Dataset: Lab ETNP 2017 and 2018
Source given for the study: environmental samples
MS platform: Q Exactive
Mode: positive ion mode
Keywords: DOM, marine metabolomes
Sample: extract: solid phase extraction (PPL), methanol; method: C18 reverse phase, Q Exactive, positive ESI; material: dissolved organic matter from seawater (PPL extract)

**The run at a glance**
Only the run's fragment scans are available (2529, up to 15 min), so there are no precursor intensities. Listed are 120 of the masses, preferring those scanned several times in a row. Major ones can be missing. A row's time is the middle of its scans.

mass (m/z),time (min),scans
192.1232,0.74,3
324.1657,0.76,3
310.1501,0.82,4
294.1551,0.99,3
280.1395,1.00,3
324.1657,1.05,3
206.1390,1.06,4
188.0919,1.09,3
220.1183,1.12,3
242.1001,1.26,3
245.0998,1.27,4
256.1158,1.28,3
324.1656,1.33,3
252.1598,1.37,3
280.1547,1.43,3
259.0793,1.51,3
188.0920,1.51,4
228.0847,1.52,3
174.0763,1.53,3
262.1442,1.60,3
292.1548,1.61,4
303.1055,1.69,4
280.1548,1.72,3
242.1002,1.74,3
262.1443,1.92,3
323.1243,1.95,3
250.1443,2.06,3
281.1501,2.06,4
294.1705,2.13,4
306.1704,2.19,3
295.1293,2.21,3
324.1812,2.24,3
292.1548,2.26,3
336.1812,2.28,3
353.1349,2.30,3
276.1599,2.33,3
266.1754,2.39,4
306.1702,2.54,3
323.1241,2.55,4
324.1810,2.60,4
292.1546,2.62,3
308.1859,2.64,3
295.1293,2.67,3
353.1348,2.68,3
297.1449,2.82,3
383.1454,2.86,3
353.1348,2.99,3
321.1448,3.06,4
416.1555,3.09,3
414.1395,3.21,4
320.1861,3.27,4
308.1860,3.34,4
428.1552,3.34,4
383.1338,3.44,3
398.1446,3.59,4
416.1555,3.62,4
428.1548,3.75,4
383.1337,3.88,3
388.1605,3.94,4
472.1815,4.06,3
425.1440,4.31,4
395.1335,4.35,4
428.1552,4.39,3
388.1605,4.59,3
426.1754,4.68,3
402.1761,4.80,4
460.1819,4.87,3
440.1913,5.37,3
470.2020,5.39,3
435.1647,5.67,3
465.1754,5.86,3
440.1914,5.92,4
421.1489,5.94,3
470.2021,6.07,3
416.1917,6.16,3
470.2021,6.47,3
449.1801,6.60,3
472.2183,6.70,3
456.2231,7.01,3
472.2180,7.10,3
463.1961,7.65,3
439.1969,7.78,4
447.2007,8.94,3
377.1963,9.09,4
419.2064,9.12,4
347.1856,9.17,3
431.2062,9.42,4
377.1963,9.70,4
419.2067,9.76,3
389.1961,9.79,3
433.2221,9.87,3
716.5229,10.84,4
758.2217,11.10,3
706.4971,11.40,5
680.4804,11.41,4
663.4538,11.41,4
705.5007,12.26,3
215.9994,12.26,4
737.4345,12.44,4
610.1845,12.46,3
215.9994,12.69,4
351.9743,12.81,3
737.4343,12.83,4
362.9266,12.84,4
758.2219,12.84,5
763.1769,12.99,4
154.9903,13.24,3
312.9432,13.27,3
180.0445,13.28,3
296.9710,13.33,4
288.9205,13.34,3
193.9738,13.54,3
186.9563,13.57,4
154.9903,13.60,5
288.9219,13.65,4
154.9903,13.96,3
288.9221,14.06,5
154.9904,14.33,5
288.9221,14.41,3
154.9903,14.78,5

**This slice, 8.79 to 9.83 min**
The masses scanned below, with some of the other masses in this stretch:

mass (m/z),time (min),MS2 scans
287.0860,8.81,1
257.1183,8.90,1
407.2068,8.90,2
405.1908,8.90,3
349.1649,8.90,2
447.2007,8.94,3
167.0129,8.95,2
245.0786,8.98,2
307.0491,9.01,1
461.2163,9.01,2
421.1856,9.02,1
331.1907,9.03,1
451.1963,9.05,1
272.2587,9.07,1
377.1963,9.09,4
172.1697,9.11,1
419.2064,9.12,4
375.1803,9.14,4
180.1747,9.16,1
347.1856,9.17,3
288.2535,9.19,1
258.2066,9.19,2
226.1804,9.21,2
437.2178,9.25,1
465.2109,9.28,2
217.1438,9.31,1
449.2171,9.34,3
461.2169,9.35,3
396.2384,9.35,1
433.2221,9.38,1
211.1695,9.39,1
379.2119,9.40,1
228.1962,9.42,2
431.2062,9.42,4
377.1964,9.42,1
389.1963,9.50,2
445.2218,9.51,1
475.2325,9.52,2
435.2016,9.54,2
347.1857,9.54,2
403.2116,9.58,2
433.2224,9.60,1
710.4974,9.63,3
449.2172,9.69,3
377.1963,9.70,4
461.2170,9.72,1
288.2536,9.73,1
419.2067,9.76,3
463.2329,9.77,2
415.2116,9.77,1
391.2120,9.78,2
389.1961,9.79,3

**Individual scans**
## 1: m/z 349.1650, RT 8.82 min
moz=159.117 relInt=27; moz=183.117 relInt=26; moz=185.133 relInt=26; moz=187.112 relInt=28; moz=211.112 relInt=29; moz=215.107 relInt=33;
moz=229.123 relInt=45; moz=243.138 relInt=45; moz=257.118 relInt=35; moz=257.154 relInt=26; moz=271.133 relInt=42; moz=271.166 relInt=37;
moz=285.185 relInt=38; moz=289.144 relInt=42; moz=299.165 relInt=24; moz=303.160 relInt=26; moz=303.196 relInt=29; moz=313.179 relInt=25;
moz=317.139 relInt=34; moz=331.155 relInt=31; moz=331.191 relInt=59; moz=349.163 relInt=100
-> Composition C19H25O6+; not identified further. (p = 1.00).
Peak assignments:
159.117 C12H15+
183.117 C14H15+
185.133 C14H17+
187.112 C13H15O+
211.112 C15H15O+
215.107 C14H15O2+
229.123 C15H17O2+
243.138 C16H19O2+
257.118 C16H17O3+
257.154 C17H21O2+
271.133 C17H19O3+
289.144 C17H21O4+
303.160 C18H23O4+
317.139 C18H21O5+
331.155 C19H23O5+
349.163 C19H25O6+ (precursor)

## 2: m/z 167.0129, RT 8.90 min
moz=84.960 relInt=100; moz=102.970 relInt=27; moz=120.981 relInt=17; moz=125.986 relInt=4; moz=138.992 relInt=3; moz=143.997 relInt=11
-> Reads as inorganic or metal-containing ion. (p = 0.80)

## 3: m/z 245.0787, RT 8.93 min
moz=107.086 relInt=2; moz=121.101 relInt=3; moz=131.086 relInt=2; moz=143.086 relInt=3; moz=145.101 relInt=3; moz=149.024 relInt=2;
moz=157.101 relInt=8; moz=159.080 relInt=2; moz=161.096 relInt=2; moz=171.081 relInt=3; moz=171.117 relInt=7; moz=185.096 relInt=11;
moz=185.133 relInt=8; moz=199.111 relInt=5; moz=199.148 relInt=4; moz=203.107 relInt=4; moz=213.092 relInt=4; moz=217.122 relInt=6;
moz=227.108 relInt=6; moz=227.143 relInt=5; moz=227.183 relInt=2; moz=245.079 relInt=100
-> Best ion formula, uncertain: C12H14NaO4+.

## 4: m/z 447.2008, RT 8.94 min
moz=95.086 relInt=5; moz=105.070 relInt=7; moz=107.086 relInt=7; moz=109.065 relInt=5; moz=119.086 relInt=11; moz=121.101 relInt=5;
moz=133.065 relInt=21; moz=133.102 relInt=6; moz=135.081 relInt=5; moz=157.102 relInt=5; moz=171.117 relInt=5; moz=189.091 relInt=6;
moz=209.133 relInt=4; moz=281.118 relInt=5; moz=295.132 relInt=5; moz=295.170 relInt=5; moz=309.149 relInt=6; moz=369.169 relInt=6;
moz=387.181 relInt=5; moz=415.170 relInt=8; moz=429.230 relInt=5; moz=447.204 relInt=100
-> Best ion formula, uncertain: C24H31O8+. This scan alone may not settle the call. (p = 0.56).
Peak assignments:
95.086 C7H11+
105.070 C8H9+
107.086 C8H11+
109.065 C7H9O+
119.086 C9H11+
121.101 C9H13+
133.065 C9H9O+
133.102 C10H13+
135.081 C9H11O+
157.102 C12H13+
171.117 C13H15+
189.091 C12H13O2+
209.133 C16H17+
281.118 C18H17O3+
295.170 C20H23O2+
309.149 C20H21O3+
369.169 C22H25O5+
387.181 C22H27O6+
447.204 C24H31O8+ (precursor)

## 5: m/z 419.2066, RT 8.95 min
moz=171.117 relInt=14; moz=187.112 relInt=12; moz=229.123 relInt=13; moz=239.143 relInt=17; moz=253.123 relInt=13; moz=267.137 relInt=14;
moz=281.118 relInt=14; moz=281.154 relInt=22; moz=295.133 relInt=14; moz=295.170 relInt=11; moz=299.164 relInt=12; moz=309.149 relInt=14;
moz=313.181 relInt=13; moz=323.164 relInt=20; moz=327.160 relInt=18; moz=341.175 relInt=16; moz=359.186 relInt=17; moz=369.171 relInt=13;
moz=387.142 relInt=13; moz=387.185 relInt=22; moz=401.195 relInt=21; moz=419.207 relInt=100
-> Composition C23H31O7+; not identified further. (p = 0.97).
Peak assignments:
171.117 C13H15+
187.112 C13H15O+
229.123 C15H17O2+
239.143 C17H19O+
253.123 C17H17O2+
281.154 C19H21O2+
295.170 C20H23O2+
299.164 C19H23O3+
309.149 C20H21O3+
313.181 C20H25O3+
323.164 C21H23O3+
327.160 C20H23O4+
341.175 C21H25O4+
359.186 C21H27O5+
369.171 C22H25O5+
419.207 C23H31O7+ (precursor)

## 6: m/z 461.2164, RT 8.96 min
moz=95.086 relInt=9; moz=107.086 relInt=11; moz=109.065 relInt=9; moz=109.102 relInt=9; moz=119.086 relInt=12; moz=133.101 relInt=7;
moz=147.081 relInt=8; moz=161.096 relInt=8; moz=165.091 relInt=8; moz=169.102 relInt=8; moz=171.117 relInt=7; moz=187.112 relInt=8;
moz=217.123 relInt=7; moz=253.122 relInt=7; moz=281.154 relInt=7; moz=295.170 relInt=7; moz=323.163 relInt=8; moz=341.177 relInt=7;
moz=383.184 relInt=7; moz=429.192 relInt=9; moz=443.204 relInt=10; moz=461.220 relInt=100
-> Best ion formula, uncertain: C25H33O8+. This scan alone may not settle the call. (p = 0.65).
Peak assignments:
95.086 C7H11+
107.086 C8H11+
109.065 C7H9O+
109.102 C8H13+
119.086 C9H11+
133.101 C10H13+
147.081 C10H11O+
161.096 C11H13O+
165.091 C10H13O2+
169.102 C13H13+
171.117 C13H15+
187.112 C13H15O+
217.123 C14H17O2+
253.122 C17H17O2+
281.154 C19H21O2+
295.170 C20H23O2+
429.192 C24H29O7+
461.220 C25H33O8+ (precursor)
Possible structures for C25H32O8 [M+H]+ (probability):
COC(=O)C1CC(OC(C)=O)C(=O)C2C1(C)CCC1C(=O)OC(c3cc(C)oc3C)CC12C (11%)
CCc1occc1C1CC2(C)C(CCC3(C)C(C(=O)OC)CC(OC(C)=O)C(=O)C32)C(=O)O1 (8%)
none of these (81%)

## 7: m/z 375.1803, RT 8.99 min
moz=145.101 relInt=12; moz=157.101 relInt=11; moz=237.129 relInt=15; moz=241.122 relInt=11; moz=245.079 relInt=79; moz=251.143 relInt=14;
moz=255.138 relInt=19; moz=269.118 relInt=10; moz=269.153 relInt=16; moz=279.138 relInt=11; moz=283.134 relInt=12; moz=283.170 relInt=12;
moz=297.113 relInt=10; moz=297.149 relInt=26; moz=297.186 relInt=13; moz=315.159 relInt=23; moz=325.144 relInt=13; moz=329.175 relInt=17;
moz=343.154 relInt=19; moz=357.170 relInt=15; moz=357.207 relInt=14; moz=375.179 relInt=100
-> Composition C21H27O6+; not identified further. (p = 1.00).
Peak assignments:
145.101 C11H13+
157.101 C12H13+
241.122 C16H17O2+
251.143 C18H19O+
255.138 C17H19O2+
269.118 C17H17O3+
279.138 C19H19O2+
283.134 C18H19O3+
283.170 C19H23O2+
297.113 C18H17O4+
297.149 C19H21O3+
297.186 C20H25O2+
315.159 C19H23O4+
325.144 C20H21O4+
329.175 C20H25O4+
343.154 C20H23O5+
357.170 C21H25O5+
375.179 C21H27O6+ (precursor)

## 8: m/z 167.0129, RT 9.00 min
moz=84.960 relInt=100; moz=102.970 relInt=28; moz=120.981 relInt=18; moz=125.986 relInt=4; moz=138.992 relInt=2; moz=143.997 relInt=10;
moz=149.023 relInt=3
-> Reads as inorganic or metal-containing ion. (p = 0.80)

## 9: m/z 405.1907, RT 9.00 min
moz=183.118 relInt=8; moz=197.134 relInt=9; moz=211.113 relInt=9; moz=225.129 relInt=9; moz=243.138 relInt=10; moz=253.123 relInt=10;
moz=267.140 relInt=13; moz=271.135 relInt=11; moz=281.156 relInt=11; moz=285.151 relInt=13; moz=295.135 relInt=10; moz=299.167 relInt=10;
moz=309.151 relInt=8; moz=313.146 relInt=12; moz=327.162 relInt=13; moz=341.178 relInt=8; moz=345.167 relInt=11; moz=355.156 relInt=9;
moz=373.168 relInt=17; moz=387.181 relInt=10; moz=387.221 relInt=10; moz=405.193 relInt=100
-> Composition C22H29O7+; not identified further. This scan alone may not settle the call.

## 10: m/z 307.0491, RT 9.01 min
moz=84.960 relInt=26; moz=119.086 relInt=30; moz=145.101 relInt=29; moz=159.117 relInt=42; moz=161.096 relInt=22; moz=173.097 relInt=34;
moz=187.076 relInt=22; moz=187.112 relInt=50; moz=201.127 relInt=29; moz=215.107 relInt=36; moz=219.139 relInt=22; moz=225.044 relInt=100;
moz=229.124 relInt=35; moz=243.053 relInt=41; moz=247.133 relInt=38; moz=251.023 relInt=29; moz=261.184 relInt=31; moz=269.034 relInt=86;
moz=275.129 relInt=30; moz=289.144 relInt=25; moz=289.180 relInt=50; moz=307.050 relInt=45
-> Reads as metal adduct ion. This scan alone may not settle the call. (p = 0.86)

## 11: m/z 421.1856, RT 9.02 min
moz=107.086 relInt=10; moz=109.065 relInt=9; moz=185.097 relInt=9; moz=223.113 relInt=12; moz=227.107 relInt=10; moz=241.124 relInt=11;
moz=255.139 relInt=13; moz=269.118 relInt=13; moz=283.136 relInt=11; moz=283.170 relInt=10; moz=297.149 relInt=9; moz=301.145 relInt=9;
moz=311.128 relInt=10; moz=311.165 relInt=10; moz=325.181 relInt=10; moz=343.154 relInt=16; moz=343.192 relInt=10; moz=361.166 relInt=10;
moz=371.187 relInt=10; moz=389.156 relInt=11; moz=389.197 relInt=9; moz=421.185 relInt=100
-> C22H29O8+; most likely C22H28O8 as [M+H]+. No structure assigned. (p = 0.86).
Peak assignments:
107.086 C8H11+
109.065 C7H9O+
185.097 C13H13O+
223.113 C16H15O+
227.107 C15H15O2+
255.139 C17H19O2+
269.118 C17H17O3+
283.170 C19H23O2+
297.149 C19H21O3+
311.128 C19H19O4+
311.165 C20H23O3+
325.181 C21H25O3+
343.154 C20H23O5+
361.166 C20H25O6+
421.185 C22H29O8+ (precursor)

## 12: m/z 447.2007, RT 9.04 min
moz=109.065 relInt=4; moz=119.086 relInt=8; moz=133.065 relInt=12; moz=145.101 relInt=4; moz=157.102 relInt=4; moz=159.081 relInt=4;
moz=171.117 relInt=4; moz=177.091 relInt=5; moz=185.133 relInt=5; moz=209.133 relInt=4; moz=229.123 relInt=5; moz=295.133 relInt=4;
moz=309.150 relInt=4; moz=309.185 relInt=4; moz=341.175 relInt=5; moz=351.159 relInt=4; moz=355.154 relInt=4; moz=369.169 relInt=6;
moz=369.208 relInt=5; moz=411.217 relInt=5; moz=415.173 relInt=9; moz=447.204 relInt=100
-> Best ion formula, uncertain: C24H31O8+. This scan alone may not settle the call. (p = 0.75).
Peak assignments:
109.065 C7H9O+
119.086 C9H11+
133.065 C9H9O+
145.101 C11H13+
157.102 C12H13+
159.081 C11H11O+
171.117 C13H15+
177.091 C11H13O2+
185.133 C14H17+
209.133 C16H17+
229.123 C15H17O2+
295.133 C19H19O3+
309.150 C20H21O3+
309.185 C21H25O2+
341.175 C21H25O4+
351.159 C22H23O4+
355.154 C21H23O5+
369.208 C23H29O4+
447.204 C24H31O8+ (precursor)

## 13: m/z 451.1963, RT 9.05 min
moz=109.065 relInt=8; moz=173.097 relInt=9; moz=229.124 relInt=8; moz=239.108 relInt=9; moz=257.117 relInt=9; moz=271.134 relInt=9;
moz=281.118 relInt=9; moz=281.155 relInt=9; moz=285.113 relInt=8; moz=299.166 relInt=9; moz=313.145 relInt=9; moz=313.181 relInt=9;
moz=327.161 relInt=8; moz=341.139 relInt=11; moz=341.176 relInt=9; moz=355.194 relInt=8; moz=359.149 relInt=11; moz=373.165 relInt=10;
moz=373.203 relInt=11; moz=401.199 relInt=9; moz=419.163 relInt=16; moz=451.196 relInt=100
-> C23H31O9+; most likely C23H30O9 as [M+H]+. No structure assigned. This scan alone may not settle the call. (p = 0.78).
Peak assignments:
109.065 C7H9O+
239.108 C16H15O2+
257.117 C16H17O3+
271.134 C17H19O3+
281.155 C19H21O2+
285.113 C17H17O4+
299.166 C19H23O3+
313.181 C20H25O3+
341.139 C20H21O5+
341.176 C21H25O4+
359.149 C20H23O6+
373.165 C21H25O6+
451.196 C23H31O9+ (precursor)

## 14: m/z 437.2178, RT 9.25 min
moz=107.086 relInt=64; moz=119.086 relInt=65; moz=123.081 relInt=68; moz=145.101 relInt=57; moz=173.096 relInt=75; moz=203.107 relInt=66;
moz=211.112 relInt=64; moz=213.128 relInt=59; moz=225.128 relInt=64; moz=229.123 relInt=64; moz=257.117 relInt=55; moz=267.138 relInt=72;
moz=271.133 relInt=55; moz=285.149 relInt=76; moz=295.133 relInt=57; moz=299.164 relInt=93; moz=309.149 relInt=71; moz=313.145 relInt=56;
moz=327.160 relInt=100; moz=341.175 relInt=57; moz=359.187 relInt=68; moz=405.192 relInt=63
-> Best ion formula, uncertain: C23H33O8+. (p = 0.56).
Peak assignments:
107.086 C8H11+
119.086 C9H11+
123.081 C8H11O+
145.101 C11H13+
173.096 C12H13O+
203.107 C13H15O2+
211.112 C15H15O+
213.128 C15H17O+
225.128 C16H17O+
229.123 C15H17O2+
257.117 C16H17O3+
271.133 C17H19O3+
285.149 C18H21O3+
299.164 C19H23O3+
309.149 C20H21O3+
327.160 C20H23O4+
341.175 C21H25O4+
359.187 C21H27O5+
405.192 C22H29O7+

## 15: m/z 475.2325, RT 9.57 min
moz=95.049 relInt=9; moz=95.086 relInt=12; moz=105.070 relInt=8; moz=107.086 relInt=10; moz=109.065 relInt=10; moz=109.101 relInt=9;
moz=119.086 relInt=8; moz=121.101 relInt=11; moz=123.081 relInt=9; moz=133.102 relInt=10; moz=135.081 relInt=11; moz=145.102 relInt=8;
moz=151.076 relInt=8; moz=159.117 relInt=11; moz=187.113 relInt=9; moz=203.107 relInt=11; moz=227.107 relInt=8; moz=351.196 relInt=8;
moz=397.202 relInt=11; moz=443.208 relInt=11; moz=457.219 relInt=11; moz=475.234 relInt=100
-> Composition C26H35O8+; not identified further. (p = 0.99).
Peak assignments:
95.049 C6H7O+
95.086 C7H11+
105.070 C8H9+
107.086 C8H11+
109.065 C7H9O+
109.101 C8H13+
119.086 C9H11+
121.101 C9H13+
123.081 C8H11O+
133.102 C10H13+
135.081 C9H11O+
145.102 C11H13+
151.076 C9H11O2+
159.117 C12H15+
187.113 C13H15O+
203.107 C13H15O2+
227.107 C15H15O2+
351.196 C23H27O3+
397.202 C24H29O5+
443.208 C25H31O7+
475.234 C26H35O8+ (precursor)
Possible structures for C26H34O8 [M+H]+ (probability):
Terreustoxin E, C=C1CC2C3(C)CCC(=O)C(C)(C)C3C(=O)C(O)C2(C)C2(C(=O)OC)C(=O)C(C)OC(=O)C12C (19%)
Terretonin D, C=C1CC2C3(C)CCC(=O)C(C)(C)C3C(=O)C(O)C2(C)C2C(=O)OC(C)(C(=O)OC)C(=O)C12C (15%)
Picrasin A, COC1=CC(C)C2CC3OC(=O)CC4C(C)(C(=O)C5COC(=O)C5)CC(O)C(C2(C)C1=O)C34C (5%)
none of these (61%)

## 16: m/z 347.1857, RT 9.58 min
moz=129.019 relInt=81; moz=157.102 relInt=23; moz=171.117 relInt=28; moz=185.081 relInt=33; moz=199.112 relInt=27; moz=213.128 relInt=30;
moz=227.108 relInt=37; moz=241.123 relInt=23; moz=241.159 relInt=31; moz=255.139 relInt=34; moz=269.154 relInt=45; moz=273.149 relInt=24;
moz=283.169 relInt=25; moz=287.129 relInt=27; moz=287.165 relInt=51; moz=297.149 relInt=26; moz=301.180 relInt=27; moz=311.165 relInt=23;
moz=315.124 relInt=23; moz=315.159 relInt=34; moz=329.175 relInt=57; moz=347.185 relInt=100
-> Composition C20H27O5+; not identified further. (p = 0.99).
Peak assignments:
129.019 C5H5O4+
157.102 C12H13+
171.117 C13H15+
185.081 C9H13O4+
199.112 C14H15O+
213.128 C15H17O+
227.108 C15H15O2+
241.123 C16H17O2+
241.159 C17H21O+
255.139 C17H19O2+
269.154 C18H21O2+
273.149 C17H21O3+
283.169 C19H23O2+
287.129 C17H19O4+
287.165 C18H23O3+
297.149 C19H21O3+
301.180 C19H25O3+
311.165 C20H23O3+
315.159 C19H23O4+
329.175 C20H25O4+
347.185 C20H27O5+ (precursor)

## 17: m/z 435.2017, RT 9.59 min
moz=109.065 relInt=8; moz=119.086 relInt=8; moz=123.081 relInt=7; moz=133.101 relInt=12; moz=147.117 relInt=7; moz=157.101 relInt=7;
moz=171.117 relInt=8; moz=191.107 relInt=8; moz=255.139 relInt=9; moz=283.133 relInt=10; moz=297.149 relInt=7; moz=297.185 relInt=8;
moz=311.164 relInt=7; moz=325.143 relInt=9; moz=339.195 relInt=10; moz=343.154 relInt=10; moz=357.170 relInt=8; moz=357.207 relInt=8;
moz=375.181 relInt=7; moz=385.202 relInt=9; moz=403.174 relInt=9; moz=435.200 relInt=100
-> Composition C23H31O8+; not identified further. (p = 0.98).
Peak assignments:
109.065 C7H9O+
119.086 C9H11+
123.081 C8H11O+
133.101 C10H13+
147.117 C11H15+
157.101 C12H13+
171.117 C13H15+
191.107 C12H15O2+
283.133 C18H19O3+
297.149 C19H21O3+
297.185 C20H25O2+
311.164 C20H23O3+
325.143 C20H21O4+
343.154 C20H23O5+
357.170 C21H25O5+
357.207 C22H29O4+
375.181 C21H27O6+
435.200 C23H31O8+ (precursor)
Possible structures for C23H30O8 [M+H]+ (probability):
COC(=O)C1=CCCC2C13CCC(C)C21CC(C2=CC(=O)OC2OC)OC1OC3OC (4%)
C=C(C)C1CC(C(=O)OC)(C(=O)OC)C2CC3C(C(=C)CC3(C(=O)OC)C(=O)OC)C12 (4%)
CC=CC(=O)C1CC2(C)C(CCC3(C)C(C(=O)OC)CC(OC(C)=O)C(=O)C32)C(=O)O1 (3%)
none of these (89%)

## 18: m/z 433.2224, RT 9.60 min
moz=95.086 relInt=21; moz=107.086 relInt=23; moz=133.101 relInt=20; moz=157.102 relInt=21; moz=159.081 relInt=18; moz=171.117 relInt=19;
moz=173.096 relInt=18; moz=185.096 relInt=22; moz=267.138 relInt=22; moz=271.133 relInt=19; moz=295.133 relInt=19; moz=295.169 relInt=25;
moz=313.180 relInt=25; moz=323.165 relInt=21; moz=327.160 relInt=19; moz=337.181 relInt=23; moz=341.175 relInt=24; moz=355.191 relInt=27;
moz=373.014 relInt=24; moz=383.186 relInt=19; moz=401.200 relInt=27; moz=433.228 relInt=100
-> Composition C24H33O7+; not identified further. (p = 0.99).
Peak assignments:
95.086 C7H11+
107.086 C8H11+
133.101 C10H13+
157.102 C12H13+
159.081 C11H11O+
171.117 C13H15+
173.096 C12H13O+
185.096 C13H13O+
267.138 C18H19O2+
271.133 C17H19O3+
295.169 C20H23O2+
313.180 C20H25O3+
323.165 C21H23O3+
327.160 C20H23O4+
337.181 C22H25O3+
341.175 C21H25O4+
355.191 C22H27O4+
383.186 C23H27O5+
433.228 C24H33O7+ (precursor)
Possible structures for C24H32O7 [M+H]+ (probability):
Chrolactomycin, C=C1C(=O)C2(OC)C(=O)OC34CC(C)C(C(=O)O)=CC3CCCC(C)CC(C)C1OC24 (15%)
Atranone F, CC(=O)OC1C(C)=CCC2C(C(C)C)=CC(=O)OC2(C)CCC(C)=C2OC(=O)CC21O (6%)
none of these (79%)

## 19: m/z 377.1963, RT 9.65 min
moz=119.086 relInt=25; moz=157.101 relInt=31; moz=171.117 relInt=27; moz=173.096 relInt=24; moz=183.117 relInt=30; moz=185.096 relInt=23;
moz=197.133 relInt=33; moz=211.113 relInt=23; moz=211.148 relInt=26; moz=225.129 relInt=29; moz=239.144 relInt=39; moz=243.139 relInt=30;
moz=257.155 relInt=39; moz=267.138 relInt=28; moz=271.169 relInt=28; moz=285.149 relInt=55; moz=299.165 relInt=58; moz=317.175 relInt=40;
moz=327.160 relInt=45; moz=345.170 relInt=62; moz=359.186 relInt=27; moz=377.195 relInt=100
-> C21H29O6+; most likely C21H28O6 as [M+H]+. No structure assigned. (p = 0.88).
Peak assignments:
119.086 C9H11+
157.101 C12H13+
171.117 C13H15+
173.096 C12H13O+
183.117 C14H15+
185.096 C13H13O+
197.133 C15H17+
211.113 C15H15O+
211.148 C16H19+
225.129 C16H17O+
239.144 C17H19O+
243.139 C16H19O2+
267.138 C18H19O2+
285.149 C18H21O3+
299.165 C19H23O3+
317.175 C19H25O4+
327.160 C20H23O4+
345.170 C20H25O5+
359.186 C21H27O5+
377.195 C21H29O6+ (precursor)

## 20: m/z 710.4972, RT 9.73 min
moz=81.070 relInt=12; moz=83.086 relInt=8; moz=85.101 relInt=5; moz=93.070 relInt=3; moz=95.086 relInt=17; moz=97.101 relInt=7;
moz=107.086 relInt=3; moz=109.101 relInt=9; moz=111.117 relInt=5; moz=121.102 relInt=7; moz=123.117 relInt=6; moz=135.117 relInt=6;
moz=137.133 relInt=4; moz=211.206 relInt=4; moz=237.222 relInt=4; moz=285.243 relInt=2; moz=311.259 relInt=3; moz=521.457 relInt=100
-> PG 30:1, C36H69O10P, [M+NH4]+; phosphatidylglycerol (or its isomer BMP) by its class-specific fragments.
Peak assignments:
81.070 C6H9+
83.086 C6H11+
85.101 C6H13+
95.086 C7H11+
97.101 C7H13+
109.101 C8H13+
111.117 C8H15+
121.102 C9H13+
123.117 C9H15+
135.117 C10H15+
237.222 C16H29O+
521.457 C33H61O4+

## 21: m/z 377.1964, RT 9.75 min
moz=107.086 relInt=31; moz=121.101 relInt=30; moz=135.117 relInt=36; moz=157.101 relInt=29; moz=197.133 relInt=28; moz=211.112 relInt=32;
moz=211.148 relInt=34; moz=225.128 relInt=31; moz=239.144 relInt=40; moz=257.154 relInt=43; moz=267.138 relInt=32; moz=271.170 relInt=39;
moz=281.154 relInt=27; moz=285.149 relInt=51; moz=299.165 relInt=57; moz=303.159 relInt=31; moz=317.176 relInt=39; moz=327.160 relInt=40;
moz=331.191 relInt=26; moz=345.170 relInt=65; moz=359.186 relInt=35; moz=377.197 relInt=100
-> Composition C21H29O6+; not identified further. (p = 1.00).
Peak assignments:
107.086 C8H11+
121.101 C9H13+
135.117 C10H15+
157.101 C12H13+
197.133 C15H17+
211.112 C15H15O+
211.148 C16H19+
225.128 C16H17O+
239.144 C17H19O+
257.154 C17H21O2+
267.138 C18H19O2+
271.170 C18H23O2+
281.154 C19H21O2+
285.149 C18H21O3+
299.165 C19H23O3+
303.159 C18H23O4+
317.176 C19H25O4+
327.160 C20H23O4+
331.191 C20H27O4+
345.170 C20H25O5+
359.186 C21H27O5+
377.197 C21H29O6+ (precursor)

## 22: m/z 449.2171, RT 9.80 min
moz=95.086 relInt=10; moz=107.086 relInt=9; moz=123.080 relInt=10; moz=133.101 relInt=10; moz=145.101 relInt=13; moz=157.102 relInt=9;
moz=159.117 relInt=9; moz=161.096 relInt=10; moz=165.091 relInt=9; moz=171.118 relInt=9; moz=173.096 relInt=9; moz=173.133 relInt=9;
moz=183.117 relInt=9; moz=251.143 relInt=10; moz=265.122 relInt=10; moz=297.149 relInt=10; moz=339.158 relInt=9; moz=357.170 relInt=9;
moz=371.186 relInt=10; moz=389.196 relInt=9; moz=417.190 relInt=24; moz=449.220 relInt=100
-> Composition C24H33O8+; not identified further. (p = 0.92).
Peak assignments:
95.086 C7H11+
107.086 C8H11+
123.080 C8H11O+
133.101 C10H13+
145.101 C11H13+
157.102 C12H13+
159.117 C12H15+
161.096 C11H13O+
165.091 C10H13O2+
171.118 C13H15+
173.096 C12H13O+
173.133 C13H17+
183.117 C14H15+
251.143 C18H19O+
297.149 C19H21O3+
357.170 C21H25O5+
371.186 C22H27O5+
389.196 C22H29O6+
449.220 C24H33O8+ (precursor)

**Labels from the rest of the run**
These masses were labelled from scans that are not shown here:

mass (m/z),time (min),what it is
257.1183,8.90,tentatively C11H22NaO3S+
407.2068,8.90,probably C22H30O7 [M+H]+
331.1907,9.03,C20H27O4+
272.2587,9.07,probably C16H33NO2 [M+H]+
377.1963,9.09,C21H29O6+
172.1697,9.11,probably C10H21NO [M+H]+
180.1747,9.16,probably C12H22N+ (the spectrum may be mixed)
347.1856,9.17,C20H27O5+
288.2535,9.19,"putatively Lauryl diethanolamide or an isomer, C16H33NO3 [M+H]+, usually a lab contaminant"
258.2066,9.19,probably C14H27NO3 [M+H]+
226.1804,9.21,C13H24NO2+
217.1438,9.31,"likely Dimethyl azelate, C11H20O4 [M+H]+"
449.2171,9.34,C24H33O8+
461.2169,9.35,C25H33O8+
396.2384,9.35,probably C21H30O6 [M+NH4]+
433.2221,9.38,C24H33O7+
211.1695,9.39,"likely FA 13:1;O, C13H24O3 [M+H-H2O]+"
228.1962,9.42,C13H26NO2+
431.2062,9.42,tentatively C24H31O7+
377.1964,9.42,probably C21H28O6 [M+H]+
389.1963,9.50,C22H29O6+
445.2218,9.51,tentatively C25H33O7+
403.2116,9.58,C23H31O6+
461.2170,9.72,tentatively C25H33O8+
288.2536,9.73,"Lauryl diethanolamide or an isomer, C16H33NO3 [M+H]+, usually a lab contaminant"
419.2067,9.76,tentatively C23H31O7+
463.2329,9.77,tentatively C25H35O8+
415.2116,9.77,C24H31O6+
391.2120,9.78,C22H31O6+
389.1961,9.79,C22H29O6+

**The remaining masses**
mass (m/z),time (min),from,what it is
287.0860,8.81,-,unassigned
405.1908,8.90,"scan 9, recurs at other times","probably C22H29O7+ (perhaps background, or a peak's tail)"
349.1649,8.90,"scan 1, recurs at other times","C19H25O6+ (perhaps background, or a peak's tail)"
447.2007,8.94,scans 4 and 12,tentatively C24H31O8+
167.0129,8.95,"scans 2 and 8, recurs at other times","probably an inorganic or metal-containing ion (perhaps background, or a peak's tail)"
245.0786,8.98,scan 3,tentatively C12H14NaO4+
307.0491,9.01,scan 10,probably a metal adduct ion
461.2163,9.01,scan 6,tentatively C25H33O8+
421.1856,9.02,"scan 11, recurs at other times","probably C22H28O8 [M+H]+ (perhaps background, or a peak's tail)"
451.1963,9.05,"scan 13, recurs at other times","probably C23H30O9 [M+H]+ (perhaps background, or a peak's tail)"
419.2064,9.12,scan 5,C23H31O7+
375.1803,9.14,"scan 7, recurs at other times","C21H27O6+ (perhaps background, or a peak's tail)"
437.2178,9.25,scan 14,tentatively C23H33O8+
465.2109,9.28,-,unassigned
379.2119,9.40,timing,probably [M+H]+ of the molecule that gives 396.2384 (C21H30O6)
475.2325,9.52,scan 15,C26H35O8+
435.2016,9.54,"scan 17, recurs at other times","C23H31O8+ (perhaps background, or a peak's tail)"
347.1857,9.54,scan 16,C20H27O5+
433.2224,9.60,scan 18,C24H33O7+
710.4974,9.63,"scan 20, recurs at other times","PG 30:1 or its isomer BMP, C36H69O10P [M+NH4]+ (perhaps background, or a peak's tail)"
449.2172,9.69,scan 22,C24H33O8+
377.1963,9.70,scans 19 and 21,probably C21H28O6 [M+H]+

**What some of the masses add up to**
- At 9.35 min, 2 masses probably come from one molecule, C21H30O6: 396.2384 [M+NH4]+ and 379.2119 [M+H]+.